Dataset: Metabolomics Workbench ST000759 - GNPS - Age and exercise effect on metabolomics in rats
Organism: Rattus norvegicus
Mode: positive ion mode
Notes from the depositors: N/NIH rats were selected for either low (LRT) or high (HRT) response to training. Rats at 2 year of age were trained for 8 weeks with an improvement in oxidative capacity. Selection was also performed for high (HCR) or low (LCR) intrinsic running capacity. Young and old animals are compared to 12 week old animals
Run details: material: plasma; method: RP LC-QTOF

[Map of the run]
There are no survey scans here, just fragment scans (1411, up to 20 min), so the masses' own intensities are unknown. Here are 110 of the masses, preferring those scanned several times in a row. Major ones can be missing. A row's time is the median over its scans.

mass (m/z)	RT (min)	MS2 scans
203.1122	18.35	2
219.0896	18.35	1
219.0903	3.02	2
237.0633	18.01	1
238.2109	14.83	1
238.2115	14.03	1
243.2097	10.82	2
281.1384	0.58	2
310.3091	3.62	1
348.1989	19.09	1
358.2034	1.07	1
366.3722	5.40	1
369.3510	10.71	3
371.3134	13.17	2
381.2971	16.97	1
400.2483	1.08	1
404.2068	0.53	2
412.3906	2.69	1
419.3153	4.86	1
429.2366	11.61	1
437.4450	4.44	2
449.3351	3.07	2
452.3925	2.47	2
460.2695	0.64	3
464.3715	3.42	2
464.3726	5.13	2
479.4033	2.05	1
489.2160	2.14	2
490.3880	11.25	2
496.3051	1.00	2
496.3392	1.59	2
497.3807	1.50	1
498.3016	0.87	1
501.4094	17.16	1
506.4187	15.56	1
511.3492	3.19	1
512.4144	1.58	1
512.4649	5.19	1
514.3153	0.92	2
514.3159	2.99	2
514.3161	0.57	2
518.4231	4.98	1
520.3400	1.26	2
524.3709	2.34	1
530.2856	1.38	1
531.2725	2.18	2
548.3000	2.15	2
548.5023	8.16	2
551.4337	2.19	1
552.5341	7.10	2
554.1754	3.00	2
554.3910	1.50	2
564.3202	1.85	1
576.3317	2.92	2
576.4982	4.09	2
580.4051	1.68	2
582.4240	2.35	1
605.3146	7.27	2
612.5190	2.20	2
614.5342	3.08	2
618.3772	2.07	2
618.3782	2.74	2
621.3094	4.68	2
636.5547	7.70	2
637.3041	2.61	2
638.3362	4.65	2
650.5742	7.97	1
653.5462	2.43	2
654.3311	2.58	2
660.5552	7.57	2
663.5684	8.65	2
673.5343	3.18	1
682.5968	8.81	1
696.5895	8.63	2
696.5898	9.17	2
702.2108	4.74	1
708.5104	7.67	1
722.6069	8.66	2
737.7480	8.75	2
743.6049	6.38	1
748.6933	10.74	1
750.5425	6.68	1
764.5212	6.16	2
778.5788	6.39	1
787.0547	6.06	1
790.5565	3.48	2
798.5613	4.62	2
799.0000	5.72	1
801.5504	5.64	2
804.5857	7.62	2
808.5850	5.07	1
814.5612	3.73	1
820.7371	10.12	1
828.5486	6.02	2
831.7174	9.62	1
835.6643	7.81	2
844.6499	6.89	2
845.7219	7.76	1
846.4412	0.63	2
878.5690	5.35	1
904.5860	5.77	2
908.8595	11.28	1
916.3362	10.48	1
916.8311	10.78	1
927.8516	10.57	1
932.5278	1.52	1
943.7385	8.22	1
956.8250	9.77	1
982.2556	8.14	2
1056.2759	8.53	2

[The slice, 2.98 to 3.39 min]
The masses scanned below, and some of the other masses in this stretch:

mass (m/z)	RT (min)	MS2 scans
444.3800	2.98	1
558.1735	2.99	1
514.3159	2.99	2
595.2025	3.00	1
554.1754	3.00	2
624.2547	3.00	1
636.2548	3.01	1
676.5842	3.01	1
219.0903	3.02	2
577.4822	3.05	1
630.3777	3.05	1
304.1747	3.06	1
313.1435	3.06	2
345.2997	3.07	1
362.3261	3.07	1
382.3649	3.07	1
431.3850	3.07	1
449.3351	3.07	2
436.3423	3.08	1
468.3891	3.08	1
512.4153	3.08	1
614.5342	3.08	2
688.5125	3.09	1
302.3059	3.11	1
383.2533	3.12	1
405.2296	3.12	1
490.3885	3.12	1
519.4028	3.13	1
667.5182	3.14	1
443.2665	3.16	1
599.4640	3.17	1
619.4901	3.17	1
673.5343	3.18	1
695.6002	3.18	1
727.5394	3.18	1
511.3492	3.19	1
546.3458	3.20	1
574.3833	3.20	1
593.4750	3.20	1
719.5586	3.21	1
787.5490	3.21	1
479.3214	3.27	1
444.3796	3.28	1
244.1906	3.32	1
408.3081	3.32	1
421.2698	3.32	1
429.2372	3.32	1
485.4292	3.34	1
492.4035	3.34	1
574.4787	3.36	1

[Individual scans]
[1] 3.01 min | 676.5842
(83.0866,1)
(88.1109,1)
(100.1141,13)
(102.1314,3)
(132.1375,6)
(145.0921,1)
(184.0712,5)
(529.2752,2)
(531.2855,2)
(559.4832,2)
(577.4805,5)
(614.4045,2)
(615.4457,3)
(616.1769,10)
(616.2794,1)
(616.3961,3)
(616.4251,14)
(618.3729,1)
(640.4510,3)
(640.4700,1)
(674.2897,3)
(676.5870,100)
Small ions: 132.1375 C7H18NO+, 83.0866 C6H11+.

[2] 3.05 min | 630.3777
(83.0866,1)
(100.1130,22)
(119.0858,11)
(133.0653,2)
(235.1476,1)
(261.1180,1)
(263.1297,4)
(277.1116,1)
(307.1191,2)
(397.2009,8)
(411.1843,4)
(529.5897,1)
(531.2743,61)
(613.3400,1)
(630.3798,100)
Small ions: 119.0858 C9H11+, 100.1130 C6H14N+. Candidate ion formulas, none certain: C39H52NO6+ 0.14.

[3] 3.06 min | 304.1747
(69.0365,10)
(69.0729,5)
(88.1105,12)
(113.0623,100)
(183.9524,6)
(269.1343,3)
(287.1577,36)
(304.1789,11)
Ion formula probably C14H26NO6+. Much of the strong signal is not assigned to this ion.

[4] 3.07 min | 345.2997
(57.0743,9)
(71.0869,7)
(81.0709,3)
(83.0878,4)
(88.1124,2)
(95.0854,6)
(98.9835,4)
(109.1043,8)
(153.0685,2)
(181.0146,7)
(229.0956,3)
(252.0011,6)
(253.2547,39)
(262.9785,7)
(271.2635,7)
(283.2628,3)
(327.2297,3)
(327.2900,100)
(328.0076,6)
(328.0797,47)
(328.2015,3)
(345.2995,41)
C20H41O4+; most likely C20H40O4 as [M+H]+. No structure assigned. A better scan would help confirm this. (p = 0.84).
Peak assignments:
  71.0869 C5H11+
  95.0854 C7H11+
  253.2547 C17H33O+ (C3H8O3 lost)
  271.2635 C17H35O2+ (C3H6O2 lost)
  327.2900 C20H39O3+ (H2O lost)
  345.2995 precursor

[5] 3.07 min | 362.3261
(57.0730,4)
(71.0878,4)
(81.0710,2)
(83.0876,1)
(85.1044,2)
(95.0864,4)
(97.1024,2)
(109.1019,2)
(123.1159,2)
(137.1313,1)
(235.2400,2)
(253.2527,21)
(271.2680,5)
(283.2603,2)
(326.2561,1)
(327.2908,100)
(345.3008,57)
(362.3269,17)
Comes out with scan 4, and the two masses fit one molecule, C20H40O4, as [M+H]+ there and [M+NH4]+ here. Probably MG 17:0, C20H40O4, as [M+NH4]+. (p = 0.83).
Peak assignments:
  253.2527 C17H33O+
  327.2908 C20H39O3+ (H2O + NH3 lost)
  345.3008 C20H41O4+ (NH3 lost)
  362.3269 precursor

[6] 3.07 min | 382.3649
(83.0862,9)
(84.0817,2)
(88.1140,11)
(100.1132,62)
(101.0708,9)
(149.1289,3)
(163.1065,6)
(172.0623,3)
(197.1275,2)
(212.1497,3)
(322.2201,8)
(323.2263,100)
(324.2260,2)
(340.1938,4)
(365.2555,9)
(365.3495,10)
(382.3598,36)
Ion formula probably C24H48NO2+.

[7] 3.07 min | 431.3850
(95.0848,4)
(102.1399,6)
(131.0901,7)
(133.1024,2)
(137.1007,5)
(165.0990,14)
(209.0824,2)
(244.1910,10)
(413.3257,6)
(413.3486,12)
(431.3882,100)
Small ions: 133.1024 C10H13+. Candidate ion formulas, none certain: C24H51N2O4+ 0.10.

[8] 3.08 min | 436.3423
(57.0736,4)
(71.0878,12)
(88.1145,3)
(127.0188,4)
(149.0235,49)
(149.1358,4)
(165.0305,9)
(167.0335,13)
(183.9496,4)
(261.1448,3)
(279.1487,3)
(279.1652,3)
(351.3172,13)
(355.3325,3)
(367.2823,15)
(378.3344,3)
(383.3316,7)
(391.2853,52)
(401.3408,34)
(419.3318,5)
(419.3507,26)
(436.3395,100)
Ion formula probably C26H46NO4+. A better scan would help confirm this.

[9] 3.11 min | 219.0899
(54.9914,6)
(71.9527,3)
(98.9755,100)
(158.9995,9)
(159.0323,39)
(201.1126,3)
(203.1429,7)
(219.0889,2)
Reads as metal adduct ion. (p = 0.71)

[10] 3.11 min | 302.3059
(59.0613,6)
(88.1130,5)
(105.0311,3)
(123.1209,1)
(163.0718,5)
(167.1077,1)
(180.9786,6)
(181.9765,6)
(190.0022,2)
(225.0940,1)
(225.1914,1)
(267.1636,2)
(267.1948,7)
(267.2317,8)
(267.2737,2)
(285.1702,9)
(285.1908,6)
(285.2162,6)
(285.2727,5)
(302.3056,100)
Ion formula probably C18H40NO2+. A better scan would help confirm this.

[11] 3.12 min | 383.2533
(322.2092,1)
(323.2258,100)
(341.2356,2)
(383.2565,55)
Elutes with scan 5, and the two masses fit one molecule, C20H40O4, as [M+NH4]+ there and [M+K]+ here. The ion is then C20H40KO4+.

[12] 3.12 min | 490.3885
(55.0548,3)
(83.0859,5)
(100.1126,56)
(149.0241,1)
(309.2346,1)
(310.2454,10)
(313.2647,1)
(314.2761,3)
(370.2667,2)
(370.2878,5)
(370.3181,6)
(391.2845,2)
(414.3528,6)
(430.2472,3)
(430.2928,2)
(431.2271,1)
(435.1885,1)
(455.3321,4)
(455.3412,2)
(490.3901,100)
C30H52NO4+; most likely C30H51NO4 as [M+H]+. No structure assigned. (p = 0.79).
Peak assignments:
  55.0548 C4H7+
  83.0859 C6H11+
  100.1126 C6H14N+
  414.3528 C28H46O2+•
  490.3901 precursor

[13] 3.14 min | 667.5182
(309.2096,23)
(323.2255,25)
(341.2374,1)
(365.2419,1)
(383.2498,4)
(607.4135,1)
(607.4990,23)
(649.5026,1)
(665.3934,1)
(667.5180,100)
Losses from the precursor: C2H4O2 to 607.4990. Candidate ion formulas, none certain: C45H67N2O2+ 0.11.

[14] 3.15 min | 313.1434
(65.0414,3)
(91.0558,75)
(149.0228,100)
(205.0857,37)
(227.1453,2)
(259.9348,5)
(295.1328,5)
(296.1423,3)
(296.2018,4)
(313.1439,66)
Likely Benzyl butyl phthalate, CCCCOC(=O)c1ccccc1C(=O)OCc1ccccc1 or a close isomer (C19H20O4, [M+H]+). (p = 0.81). Likely class: Benzene and substituted derivatives.
Chance of each structure for C19H20O4 [M+H]+:
  45% Benzyl butyl phthalate, CCCCOC(=O)c1ccccc1C(=O)OCc1ccccc1
  55% none of these
Peak assignments:
  149.0228 C8H5O3+ (C11H16O lost)
  205.0857 C12H13O3+ (C7H8O lost)
  295.1328 C19H19O3+ (H2O lost)
  313.1439 precursor

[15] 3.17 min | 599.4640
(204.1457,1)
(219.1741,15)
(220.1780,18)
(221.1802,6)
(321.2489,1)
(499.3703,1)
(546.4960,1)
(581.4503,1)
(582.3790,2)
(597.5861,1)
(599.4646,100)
Ion formula probably C36H64NaO5+. Another ion of the same compound would help confirm this.

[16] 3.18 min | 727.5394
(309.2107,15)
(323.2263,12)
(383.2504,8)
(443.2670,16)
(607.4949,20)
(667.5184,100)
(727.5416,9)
Losses from the precursor: C2H4O2 to 667.5184. Candidate ion formulas, none certain: C38H81O8P2+ 0.17; C40H76N2O7P+ 0.11.

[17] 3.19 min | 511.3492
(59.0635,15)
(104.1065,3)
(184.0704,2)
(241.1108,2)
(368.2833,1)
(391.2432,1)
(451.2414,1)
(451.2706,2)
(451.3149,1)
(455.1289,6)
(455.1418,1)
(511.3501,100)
Ion formula probably C24H52N2O7P+. Another ion of the same compound would help confirm this.

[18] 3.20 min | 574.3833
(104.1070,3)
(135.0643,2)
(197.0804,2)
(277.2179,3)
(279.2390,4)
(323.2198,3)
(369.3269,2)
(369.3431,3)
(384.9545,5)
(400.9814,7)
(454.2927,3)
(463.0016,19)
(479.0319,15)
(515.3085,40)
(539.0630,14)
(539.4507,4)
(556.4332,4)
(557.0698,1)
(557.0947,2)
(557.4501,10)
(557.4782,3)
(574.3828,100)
C28H58NNaO7P+; most likely C28H58NO7P as [M+Na]+. No structure assigned.

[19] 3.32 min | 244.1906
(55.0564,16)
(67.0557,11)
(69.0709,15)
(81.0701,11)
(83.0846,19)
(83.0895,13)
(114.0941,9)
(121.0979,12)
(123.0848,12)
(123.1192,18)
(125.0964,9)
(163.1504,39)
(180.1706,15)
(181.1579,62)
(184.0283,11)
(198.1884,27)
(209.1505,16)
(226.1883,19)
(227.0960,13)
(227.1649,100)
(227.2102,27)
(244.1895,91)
The ion is C13H26NO3+.

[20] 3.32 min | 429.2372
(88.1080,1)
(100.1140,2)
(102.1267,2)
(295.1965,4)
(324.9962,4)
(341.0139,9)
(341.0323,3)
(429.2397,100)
Ion formula probably C24H38KO4+. Another ion of the same compound would help confirm this.

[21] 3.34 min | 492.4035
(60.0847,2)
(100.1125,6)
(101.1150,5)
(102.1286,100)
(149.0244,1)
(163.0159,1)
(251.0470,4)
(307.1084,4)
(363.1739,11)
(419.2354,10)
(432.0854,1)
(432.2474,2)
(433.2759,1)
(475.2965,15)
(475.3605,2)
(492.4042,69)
Small ions: 102.1286 C6H16N+, 100.1125 C6H14N+. Candidate ion formulas, none certain: C30H54NO4+ 0.28.

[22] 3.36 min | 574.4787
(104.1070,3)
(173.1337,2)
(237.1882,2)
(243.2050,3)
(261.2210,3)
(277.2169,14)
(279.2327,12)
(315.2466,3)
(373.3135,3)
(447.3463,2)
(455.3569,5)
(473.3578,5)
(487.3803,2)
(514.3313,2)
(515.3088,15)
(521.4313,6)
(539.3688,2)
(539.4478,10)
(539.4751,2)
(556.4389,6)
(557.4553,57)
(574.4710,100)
Losses from the precursor: NH3 to 557.4553. Candidate ion formulas, none certain: C34H65NNaO4+ 0.08.

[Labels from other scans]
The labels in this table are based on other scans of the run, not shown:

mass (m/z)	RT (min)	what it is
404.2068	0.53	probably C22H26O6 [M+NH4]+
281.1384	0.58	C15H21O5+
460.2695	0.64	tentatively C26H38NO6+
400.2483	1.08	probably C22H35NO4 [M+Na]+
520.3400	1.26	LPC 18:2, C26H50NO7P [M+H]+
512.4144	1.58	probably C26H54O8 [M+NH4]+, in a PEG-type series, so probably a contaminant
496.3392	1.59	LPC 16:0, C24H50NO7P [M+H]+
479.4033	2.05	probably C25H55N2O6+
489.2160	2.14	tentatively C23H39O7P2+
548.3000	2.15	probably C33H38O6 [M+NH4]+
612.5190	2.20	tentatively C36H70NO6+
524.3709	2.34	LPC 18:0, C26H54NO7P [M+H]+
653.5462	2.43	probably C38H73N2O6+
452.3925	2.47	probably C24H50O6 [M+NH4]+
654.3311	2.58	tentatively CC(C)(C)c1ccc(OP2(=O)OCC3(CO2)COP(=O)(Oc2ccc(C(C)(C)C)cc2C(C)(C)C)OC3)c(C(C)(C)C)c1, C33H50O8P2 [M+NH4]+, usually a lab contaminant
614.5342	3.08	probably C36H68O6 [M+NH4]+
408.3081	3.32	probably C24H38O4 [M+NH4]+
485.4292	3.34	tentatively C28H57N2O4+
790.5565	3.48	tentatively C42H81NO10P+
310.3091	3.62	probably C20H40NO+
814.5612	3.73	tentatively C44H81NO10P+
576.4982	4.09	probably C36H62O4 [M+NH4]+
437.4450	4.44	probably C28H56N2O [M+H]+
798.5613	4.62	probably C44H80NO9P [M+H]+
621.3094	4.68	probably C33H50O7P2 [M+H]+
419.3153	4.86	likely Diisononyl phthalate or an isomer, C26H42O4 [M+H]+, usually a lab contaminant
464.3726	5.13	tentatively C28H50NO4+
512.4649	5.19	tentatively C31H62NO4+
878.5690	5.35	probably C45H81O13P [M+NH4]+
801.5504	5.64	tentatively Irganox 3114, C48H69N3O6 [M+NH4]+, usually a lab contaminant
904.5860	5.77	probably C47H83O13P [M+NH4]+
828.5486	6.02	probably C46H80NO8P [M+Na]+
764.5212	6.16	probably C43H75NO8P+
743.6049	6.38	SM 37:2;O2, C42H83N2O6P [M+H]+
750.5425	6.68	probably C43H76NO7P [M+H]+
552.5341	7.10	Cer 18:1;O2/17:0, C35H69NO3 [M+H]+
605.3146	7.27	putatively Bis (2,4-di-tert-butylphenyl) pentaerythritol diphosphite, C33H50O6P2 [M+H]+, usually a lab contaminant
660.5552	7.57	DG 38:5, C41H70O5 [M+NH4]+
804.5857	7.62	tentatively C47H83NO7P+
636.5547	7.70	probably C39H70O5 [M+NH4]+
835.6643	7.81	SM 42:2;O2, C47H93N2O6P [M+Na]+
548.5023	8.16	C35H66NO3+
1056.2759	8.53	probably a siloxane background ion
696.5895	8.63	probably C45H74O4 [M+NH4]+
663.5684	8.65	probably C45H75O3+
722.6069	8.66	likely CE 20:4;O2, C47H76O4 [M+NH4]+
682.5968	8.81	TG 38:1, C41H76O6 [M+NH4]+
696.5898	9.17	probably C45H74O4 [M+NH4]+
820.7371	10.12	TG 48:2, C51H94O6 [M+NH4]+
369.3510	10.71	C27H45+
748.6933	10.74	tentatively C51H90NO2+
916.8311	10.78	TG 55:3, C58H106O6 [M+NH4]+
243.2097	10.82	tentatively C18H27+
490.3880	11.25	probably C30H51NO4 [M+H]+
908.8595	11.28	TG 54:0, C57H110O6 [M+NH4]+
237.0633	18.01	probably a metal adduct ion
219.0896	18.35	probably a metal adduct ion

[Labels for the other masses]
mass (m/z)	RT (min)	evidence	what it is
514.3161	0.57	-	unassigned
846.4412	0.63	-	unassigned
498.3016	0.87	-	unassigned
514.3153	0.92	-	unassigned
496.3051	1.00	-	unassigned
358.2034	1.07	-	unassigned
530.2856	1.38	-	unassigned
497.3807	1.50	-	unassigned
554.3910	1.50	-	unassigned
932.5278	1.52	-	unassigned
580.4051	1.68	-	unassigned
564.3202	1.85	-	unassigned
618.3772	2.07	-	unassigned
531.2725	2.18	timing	probably [M+H]+ of the molecule that gives 548.3000 (C33H38O6)
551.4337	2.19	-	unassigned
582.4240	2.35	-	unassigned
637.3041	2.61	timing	probably [M+H]+ of the molecule that gives 654.3311 (C33H50O8P2), usually a lab contaminant
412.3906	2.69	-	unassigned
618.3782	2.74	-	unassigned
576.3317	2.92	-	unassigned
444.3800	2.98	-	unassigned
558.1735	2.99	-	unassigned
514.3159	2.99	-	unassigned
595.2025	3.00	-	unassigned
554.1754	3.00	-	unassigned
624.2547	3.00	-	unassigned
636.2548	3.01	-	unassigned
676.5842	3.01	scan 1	unassigned
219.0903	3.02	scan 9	probably a metal adduct ion
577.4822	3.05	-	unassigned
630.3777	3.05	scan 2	unassigned
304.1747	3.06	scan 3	tentatively C14H26NO6+ (the spectrum may be mixed)
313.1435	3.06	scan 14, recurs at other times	likely Benzyl butyl phthalate or an isomer, C19H20O4 [M+H]+, usually a lab contaminant (perhaps background, or a peak's tail)
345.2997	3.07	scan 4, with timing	probably [M+H]+ of the molecule that gives 362.3261 (likely MG 17:0)
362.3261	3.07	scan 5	likely MG 17:0, C20H40O4 [M+NH4]+
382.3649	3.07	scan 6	tentatively C24H48NO2+
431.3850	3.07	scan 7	unassigned
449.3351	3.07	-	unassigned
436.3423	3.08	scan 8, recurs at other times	tentatively C26H46NO4+ (perhaps background, or a peak's tail)
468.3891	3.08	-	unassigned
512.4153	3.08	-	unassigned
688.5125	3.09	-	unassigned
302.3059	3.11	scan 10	tentatively C18H40NO2+
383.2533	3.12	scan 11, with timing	probably [M+K]+ of the molecule that gives 362.3261 (likely MG 17:0)
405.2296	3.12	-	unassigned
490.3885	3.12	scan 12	probably C30H51NO4 [M+H]+
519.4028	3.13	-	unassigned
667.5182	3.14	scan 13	unassigned
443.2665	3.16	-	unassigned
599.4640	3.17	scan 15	tentatively C36H64NaO5+
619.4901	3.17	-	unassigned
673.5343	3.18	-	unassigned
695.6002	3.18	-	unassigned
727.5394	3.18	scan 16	unassigned
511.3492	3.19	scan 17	tentatively C24H52N2O7P+
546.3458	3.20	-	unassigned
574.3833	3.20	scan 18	probably C28H58NO7P [M+Na]+
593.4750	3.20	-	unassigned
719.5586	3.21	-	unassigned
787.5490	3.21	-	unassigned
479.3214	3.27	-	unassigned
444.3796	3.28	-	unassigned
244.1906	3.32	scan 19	probably C13H26NO3+
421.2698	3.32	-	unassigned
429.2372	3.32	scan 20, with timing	probably [M+K]+ of the molecule that gives 408.3081 (C24H38O4)
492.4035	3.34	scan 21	unassigned
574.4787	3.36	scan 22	unassigned
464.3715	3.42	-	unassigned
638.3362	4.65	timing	probably [M+NH4]+ of the molecule that gives 621.3094 (C33H50O7P2)
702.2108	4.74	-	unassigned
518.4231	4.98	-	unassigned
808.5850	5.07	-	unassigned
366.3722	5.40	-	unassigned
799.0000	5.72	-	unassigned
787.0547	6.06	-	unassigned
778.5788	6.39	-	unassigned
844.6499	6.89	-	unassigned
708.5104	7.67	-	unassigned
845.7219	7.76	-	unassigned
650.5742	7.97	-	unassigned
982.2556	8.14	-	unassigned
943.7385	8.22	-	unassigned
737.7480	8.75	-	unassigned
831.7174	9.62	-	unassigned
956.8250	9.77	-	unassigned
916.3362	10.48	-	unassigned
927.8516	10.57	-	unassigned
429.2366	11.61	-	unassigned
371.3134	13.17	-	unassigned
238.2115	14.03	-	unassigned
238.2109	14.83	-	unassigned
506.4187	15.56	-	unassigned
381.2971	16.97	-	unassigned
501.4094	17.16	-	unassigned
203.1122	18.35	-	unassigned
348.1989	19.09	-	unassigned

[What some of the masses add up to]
- At 2.15 min, 2 masses probably come from one molecule, C33H38O6: 548.3000 [M+NH4]+ and 531.2725 [M+H]+.
- At 2.58 min, 2 masses probably come from one molecule, tentatively CC(C)(C)c1ccc(OP2(=O)OCC3(CO2)COP(=O)(Oc2ccc(C(C)(C)C)cc2C(C)(C)C)OC3)c(C(C)(C)C)c1 (C33H50O8P2), usually a lab contaminant: 654.3311 [M+NH4]+ and 637.3041 [M+H]+.
- At 3.07 min, 3 masses probably come from one molecule, likely MG 17:0 (C20H40O4): 362.3261 [M+NH4]+, 345.2997 [M+H]+ and 383.2533 [M+K]+.
- At 3.32 min, 2 masses probably come from one molecule, C24H38O4: 408.3081 [M+NH4]+ and 429.2372 [M+K]+.
- At 4.68 min, 2 masses probably come from one molecule, C33H50O7P2: 621.3094 [M+H]+ and 638.3362 [M+NH4]+.